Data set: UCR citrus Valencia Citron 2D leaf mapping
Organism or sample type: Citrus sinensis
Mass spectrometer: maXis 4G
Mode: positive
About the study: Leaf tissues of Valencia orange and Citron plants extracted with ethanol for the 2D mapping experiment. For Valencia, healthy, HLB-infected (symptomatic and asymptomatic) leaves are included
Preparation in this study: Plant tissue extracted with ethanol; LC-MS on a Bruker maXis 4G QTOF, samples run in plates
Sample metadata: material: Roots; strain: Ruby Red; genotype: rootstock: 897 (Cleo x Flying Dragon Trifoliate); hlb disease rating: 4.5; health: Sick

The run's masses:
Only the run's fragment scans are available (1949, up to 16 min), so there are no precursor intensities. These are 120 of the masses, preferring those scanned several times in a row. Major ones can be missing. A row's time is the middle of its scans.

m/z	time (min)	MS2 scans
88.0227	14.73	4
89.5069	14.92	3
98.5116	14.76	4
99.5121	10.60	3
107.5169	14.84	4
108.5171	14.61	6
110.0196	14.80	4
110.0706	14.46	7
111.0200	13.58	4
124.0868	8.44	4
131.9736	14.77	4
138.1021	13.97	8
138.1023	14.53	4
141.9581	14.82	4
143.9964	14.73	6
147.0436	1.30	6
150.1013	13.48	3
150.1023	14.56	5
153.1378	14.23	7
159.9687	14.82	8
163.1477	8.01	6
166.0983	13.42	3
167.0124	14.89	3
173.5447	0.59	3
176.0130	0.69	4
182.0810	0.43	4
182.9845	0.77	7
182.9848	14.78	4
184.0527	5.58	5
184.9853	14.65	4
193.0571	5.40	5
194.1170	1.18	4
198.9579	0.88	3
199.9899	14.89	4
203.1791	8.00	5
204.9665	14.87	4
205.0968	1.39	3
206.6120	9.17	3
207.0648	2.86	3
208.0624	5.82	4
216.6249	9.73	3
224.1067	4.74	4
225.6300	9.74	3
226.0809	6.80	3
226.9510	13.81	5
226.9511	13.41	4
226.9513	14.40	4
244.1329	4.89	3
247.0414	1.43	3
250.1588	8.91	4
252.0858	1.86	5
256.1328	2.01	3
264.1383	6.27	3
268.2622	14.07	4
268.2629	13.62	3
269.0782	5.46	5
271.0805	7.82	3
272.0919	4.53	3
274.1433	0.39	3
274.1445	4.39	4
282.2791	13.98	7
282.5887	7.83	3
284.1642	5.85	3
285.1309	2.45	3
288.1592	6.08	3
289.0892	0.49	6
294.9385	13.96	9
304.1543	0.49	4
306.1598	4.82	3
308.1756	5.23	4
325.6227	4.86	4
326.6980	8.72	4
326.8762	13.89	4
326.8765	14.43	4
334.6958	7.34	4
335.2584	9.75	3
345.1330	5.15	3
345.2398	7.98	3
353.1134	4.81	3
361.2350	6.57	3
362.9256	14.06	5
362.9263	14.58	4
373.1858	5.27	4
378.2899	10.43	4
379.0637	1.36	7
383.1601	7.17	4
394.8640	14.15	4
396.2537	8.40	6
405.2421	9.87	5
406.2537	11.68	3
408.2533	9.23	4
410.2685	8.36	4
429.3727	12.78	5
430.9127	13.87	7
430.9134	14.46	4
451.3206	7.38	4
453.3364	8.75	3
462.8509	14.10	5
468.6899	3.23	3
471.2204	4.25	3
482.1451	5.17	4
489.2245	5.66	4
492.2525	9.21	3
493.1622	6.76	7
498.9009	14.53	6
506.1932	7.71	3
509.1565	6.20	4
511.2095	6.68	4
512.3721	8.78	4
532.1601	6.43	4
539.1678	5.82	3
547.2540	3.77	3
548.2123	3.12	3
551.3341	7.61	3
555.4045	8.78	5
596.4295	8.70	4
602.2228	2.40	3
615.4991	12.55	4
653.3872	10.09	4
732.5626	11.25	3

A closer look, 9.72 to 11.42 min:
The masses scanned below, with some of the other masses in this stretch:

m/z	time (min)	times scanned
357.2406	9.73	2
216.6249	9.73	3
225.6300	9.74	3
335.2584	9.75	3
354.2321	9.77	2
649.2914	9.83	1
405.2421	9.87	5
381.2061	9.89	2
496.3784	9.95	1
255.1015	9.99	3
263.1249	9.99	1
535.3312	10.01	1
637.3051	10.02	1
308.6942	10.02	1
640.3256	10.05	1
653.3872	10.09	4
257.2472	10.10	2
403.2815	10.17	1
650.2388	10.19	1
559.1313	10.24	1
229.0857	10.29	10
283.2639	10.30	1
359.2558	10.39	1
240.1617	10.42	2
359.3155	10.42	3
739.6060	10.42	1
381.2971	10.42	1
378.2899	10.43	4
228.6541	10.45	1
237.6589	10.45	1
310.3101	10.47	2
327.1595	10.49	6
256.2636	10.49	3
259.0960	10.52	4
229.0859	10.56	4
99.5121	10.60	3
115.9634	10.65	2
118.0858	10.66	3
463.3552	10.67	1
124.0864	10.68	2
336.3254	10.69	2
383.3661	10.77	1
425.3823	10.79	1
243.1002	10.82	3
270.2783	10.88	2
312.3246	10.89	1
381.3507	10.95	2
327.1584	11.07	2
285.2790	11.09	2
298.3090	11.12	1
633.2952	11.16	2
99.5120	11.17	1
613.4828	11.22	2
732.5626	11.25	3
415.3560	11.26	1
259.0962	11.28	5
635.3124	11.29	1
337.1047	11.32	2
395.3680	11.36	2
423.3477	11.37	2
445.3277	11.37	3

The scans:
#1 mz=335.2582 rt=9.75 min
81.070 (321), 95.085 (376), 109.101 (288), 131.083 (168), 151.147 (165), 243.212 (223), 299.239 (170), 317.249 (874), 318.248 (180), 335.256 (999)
The ion is C21H35O3+. (p = 0.99).
Peak assignments: 81.070 = C6H9+; 95.085 = C7H11+; 109.101 = C8H13+; 151.147 = C11H19+; 243.212 = C18H27+ (loss of C3H8O3); 299.239 = C21H31O+ (loss of 2 H2O); 317.249 = C21H33O2+ (loss of H2O); 335.256 = precursor

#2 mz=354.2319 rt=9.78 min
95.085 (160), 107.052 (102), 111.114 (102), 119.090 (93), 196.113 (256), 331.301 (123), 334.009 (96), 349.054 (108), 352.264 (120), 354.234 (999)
No annotation.

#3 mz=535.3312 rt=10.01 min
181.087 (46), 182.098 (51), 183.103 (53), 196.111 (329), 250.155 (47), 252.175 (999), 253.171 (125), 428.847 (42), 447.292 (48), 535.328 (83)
Tentative composition C28H47N4O4S+. (p = 0.58).
Peak assignments: 181.087 = C10H13O3+; 182.098 = C13H12N+; 250.155 = C13H20N3O2+; 535.328 = precursor

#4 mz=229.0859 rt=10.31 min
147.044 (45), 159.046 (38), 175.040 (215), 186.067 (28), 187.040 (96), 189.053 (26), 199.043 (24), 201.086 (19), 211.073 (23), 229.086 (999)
C14H13O3+; most likely C14H12O3 as [M+H]+. No structure assigned. This scan alone may not settle the call. (p = 0.80).
Possible structures for C14H12O3 [M+H]+ (probability): Seselin, CC1(C)C=Cc2c(ccc3ccc(=O)oc23)O1 8%; angenomalin, C=C(C)C1Cc2c(ccc3ccc(=O)oc23)O1 7%; other 85%
Peak assignments: 147.044 = C9H7O2+ (loss of C5H6O); 175.040 = C10H7O3+ (loss of C4H6); 187.040 = C11H7O3+ (loss of C3H6); 189.053 = C11H9O3+ (loss of C3H4); 229.086 = precursor

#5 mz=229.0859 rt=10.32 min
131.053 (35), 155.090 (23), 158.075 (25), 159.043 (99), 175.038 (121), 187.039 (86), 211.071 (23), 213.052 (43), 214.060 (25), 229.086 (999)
C14H13O3+; most likely C14H12O3 as [M+H]+. No structure assigned. (p = 0.80). Class: Coumarins and derivatives. This scan alone may not settle the call.
Possible structures for C14H12O3 [M+H]+ (probability): Seselin, CC1(C)C=Cc2c(ccc3ccc(=O)oc23)O1 8%; angenomalin, C=C(C)C1Cc2c(ccc3ccc(=O)oc23)O1 7%; other 85%
Peak assignments: 159.043 = C10H7O2+ (loss of C4H6O); 175.038 = C10H7O3+ (loss of C4H6); 187.039 = C11H7O3+ (loss of C3H6); 229.086 = precursor

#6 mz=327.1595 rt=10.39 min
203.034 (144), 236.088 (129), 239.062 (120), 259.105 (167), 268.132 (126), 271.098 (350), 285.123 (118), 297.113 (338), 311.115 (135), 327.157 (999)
Tentative composition C20H23O4+.

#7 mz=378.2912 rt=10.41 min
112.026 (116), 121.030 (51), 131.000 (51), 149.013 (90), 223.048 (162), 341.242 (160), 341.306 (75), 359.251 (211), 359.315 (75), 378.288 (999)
Not annotated.

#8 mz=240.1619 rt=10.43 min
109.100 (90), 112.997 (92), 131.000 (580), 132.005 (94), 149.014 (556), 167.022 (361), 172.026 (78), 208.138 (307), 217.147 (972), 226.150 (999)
Not annotated.

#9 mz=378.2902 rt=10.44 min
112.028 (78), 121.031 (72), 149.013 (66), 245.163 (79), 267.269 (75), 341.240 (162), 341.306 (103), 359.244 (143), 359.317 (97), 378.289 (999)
Unassigned.

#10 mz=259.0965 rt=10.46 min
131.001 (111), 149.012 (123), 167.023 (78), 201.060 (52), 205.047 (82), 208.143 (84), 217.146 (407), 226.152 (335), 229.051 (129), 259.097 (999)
Tentative composition C15H15O4+. This scan alone may not settle the call.

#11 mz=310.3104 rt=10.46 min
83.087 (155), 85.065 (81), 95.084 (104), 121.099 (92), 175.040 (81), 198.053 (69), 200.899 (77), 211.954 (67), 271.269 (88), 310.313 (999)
Tentative composition C20H40NO+.

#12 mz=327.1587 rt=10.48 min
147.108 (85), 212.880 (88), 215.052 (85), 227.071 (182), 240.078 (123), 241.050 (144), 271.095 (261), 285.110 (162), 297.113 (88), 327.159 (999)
C20H23O4+; most likely C20H22O4 as [M+H]+. No structure assigned.

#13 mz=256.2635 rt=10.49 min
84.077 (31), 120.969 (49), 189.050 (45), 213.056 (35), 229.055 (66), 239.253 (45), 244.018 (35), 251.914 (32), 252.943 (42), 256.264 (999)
Tentative composition C16H34NO+. This scan alone may not settle the call.

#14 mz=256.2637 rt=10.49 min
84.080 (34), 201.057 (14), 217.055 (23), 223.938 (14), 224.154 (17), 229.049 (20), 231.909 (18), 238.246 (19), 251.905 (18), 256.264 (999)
Tentative composition C16H34NO+.

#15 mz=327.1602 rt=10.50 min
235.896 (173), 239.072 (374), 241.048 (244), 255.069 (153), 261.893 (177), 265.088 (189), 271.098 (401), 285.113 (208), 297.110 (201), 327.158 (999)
Tentative composition C20H23O4+.

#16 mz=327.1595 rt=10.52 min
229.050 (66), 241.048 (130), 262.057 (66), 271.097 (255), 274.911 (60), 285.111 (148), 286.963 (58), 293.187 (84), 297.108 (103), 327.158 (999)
Tentative composition C20H23O4+.

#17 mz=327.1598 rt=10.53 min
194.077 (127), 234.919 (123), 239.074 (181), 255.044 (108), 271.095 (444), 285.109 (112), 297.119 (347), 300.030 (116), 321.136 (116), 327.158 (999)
The ion is C20H23O4+. This scan alone may not settle the call.

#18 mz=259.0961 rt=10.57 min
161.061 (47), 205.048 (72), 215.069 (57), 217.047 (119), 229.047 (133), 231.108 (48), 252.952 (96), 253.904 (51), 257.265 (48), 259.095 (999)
Tentative composition C15H15O4+.

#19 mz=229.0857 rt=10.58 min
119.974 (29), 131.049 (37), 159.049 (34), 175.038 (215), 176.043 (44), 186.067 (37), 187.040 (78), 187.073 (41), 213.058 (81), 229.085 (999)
C14H13O3+; most likely C14H12O3 as [M+H]+. No structure assigned. This scan alone may not settle the call. (p = 0.80).
Possible structures for C14H12O3 [M+H]+ (probability): Seselin, CC1(C)C=Cc2c(ccc3ccc(=O)oc23)O1 8%; angenomalin, C=C(C)C1Cc2c(ccc3ccc(=O)oc23)O1 7%; other 85%
Peak assignments: 131.049 = C9H7O+ (loss of C5H6O2); 175.038 = C10H7O3+ (loss of C4H6); 187.040 = C11H7O3+ (loss of C3H6); 229.085 = precursor

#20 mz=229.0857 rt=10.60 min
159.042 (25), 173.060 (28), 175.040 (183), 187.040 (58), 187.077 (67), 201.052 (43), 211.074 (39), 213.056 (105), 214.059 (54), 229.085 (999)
C14H13O3+; most likely C14H12O3 as [M+H]+. No structure assigned. This scan alone may not settle the call. (p = 0.80).
Possible structures for C14H12O3 [M+H]+ (probability): Seselin, CC1(C)C=Cc2c(ccc3ccc(=O)oc23)O1 8%; angenomalin, C=C(C)C1Cc2c(ccc3ccc(=O)oc23)O1 7%; other 85%
Peak assignments: 173.060 = C11H9O2+ (loss of C3H4O); 175.040 = C10H7O3+ (loss of C4H6); 187.040 = C11H7O3+ (loss of C3H6); 211.074 = C14H11O2+ (loss of H2O); 213.056 = C13H9O3+ (loss of CH4); 229.085 = precursor

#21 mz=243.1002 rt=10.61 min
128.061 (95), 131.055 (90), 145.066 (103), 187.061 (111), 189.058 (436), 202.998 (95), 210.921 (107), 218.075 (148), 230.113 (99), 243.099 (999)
Tentative composition C15H15O3+. This scan alone may not settle the call.

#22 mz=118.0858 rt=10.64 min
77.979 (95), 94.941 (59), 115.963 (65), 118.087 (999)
Tentative composition C5H12NO2+.

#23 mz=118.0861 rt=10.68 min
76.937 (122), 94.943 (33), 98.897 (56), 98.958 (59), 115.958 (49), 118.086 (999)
Tentative composition C5H12NO2+.

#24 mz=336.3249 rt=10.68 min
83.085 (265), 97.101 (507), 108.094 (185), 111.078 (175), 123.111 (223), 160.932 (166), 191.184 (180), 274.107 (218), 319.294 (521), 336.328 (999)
Tentative composition C22H42NO+. This scan alone may not settle the call.

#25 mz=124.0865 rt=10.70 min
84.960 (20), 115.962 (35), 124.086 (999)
Tentative composition C6H10N3+.

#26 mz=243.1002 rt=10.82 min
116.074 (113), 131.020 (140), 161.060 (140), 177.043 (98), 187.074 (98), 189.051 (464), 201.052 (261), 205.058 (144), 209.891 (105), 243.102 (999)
The ion is C15H15O3+. This scan alone may not settle the call.

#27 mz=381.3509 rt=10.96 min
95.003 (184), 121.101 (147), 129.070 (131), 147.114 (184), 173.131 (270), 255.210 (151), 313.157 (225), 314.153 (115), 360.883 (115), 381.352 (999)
Tentative composition C28H45+. This scan alone may not settle the call.

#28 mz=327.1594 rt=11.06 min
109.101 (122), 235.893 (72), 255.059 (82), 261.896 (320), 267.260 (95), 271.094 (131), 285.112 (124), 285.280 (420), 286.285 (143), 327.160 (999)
Tentative composition C20H23O4+.

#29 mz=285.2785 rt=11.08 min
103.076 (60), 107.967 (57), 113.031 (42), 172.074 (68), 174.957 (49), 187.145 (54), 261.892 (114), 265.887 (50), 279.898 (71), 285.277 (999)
Tentative composition C18H37O2+. This scan alone may not settle the call.

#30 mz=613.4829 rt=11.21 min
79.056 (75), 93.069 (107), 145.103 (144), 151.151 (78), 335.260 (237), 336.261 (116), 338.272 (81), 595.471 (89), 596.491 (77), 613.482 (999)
Tentative composition C39H65O5+.

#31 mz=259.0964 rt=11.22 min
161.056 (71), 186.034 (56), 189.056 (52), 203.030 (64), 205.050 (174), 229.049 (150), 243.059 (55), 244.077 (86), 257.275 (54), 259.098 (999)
The ion is C15H15O4+.

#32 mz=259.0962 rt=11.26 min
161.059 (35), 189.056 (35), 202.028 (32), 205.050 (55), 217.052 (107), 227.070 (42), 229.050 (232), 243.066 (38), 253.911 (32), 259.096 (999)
C15H15O4+; most likely C15H14O4 as [M+H]+. No structure assigned. (p = 0.78).
Possible structures for C15H14O4 [M+H]+ (probability): 5-Methoxyseselin, COc1cc2c(c3oc(=O)ccc13)C=CC(C)(C)O2 10%; 4-methoxy-8,8-dimethylpyrano[2,3-f]chromen-2-one, COc1cc(=O)oc2c3c(ccc12)OC(C)(C)C=C3 5%; Alloxanthoxyletin, COc1cc2oc(=O)ccc2c2c1C=CC(C)(C)O2 4%; other 81%
Peak assignments: 161.059 = C10H9O2+ (loss of C5H6O2); 205.050 = C11H9O4+ (loss of C4H6); 227.070 = C14H11O3+ (loss of CH4O); 229.050 = C13H9O4+ (loss of C2H6); 243.066 = C14H11O4+ (loss of CH4); 259.096 = precursor

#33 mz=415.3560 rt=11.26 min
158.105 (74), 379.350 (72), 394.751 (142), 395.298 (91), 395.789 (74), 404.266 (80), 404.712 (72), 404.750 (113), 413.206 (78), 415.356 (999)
Tentative composition C28H47O2+. This scan alone may not settle the call.

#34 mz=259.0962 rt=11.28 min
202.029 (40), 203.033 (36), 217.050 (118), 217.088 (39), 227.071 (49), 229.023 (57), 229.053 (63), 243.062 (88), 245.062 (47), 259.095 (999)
The ion is C15H15O4+.

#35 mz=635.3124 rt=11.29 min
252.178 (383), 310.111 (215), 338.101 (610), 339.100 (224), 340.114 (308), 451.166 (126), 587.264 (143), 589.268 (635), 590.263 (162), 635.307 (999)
Precursor loses C2H6O to 589.268.

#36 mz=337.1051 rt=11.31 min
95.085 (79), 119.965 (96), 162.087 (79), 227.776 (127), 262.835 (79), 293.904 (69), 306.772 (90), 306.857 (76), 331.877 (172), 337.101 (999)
Tentative composition C18H18NaO5+. This scan alone may not settle the call.

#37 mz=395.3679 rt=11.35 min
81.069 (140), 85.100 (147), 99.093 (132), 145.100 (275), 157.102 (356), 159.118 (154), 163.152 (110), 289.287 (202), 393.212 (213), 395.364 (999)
Tentative composition C29H47+. This scan alone may not settle the call.

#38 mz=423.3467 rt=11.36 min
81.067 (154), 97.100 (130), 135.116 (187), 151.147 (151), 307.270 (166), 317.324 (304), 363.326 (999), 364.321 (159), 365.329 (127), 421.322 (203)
Precursor loses C2H4O2 to 363.326. Low-mass fragments fit 97.100 C7H13+.

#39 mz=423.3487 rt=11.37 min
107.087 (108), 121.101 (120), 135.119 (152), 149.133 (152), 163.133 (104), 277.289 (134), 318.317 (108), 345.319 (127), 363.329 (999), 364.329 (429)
Precursor loses C2H4O2 to 363.329, C6H10O4 to 277.289. Low-mass fragments fit 163.133 C8H19O3+, 149.133 C11H17+, 121.101 C9H13+, 107.087 C8H11+.

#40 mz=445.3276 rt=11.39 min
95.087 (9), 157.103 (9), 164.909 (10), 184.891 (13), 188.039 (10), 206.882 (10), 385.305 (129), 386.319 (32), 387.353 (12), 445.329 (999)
Precursor loses C2H4O2 to 385.305. Low-mass fragments fit 95.087 C7H11+.

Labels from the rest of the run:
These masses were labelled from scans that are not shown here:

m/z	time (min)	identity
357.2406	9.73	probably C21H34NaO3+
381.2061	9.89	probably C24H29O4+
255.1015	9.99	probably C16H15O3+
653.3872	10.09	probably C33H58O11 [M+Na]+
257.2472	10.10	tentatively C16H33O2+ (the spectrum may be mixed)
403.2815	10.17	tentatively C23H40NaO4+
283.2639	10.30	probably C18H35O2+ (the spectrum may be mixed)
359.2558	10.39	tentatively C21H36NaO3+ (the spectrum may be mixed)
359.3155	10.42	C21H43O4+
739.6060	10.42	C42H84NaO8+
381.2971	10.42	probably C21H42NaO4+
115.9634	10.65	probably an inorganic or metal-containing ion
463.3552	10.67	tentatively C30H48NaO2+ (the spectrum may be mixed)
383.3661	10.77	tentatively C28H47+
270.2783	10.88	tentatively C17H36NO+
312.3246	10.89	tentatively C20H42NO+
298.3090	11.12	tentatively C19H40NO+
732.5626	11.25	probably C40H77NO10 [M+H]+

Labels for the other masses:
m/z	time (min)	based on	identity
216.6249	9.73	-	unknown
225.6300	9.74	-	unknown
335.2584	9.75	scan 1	C21H35O3+
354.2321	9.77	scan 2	unknown
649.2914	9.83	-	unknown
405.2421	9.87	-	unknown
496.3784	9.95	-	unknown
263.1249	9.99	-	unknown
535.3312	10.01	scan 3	tentatively C28H47N4O4S+
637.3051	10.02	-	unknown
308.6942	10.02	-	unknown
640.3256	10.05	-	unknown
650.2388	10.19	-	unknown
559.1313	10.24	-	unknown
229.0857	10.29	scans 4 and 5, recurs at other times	probably C14H12O3 [M+H]+ (perhaps background, or a peak's tail)
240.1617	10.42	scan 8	unknown
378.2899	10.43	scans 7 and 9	unknown
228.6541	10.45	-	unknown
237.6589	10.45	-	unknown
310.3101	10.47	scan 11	tentatively C20H40NO+
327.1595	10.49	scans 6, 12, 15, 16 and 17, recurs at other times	probably C20H22O4 [M+H]+ (perhaps background, or a peak's tail)
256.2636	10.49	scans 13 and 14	tentatively C16H34NO+
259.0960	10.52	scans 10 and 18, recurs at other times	tentatively C15H15O4+ (perhaps background, or a peak's tail)
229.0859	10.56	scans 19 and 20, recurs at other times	probably C14H12O3 [M+H]+ (perhaps background, or a peak's tail)
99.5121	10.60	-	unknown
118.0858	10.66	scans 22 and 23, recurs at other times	tentatively C5H12NO2+ (perhaps background, or a peak's tail)
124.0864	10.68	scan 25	tentatively C6H10N3+
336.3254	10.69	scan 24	tentatively C22H42NO+
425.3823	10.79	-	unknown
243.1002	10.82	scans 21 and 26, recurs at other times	tentatively C15H15O3+ (perhaps background, or a peak's tail)
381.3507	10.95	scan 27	tentatively C28H45+
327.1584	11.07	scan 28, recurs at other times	tentatively C20H23O4+ (perhaps background, or a peak's tail)
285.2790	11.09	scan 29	tentatively C18H37O2+
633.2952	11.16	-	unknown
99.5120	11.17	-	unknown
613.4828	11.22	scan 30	tentatively C39H65O5+
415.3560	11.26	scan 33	tentatively C28H47O2+
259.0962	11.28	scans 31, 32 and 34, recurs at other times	probably C15H14O4 [M+H]+ (perhaps background, or a peak's tail)
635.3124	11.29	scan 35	unknown
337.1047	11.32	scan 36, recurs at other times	tentatively C18H18NaO5+ (perhaps background, or a peak's tail)
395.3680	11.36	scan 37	tentatively C29H47+
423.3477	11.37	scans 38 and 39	unknown
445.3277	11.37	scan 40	unknown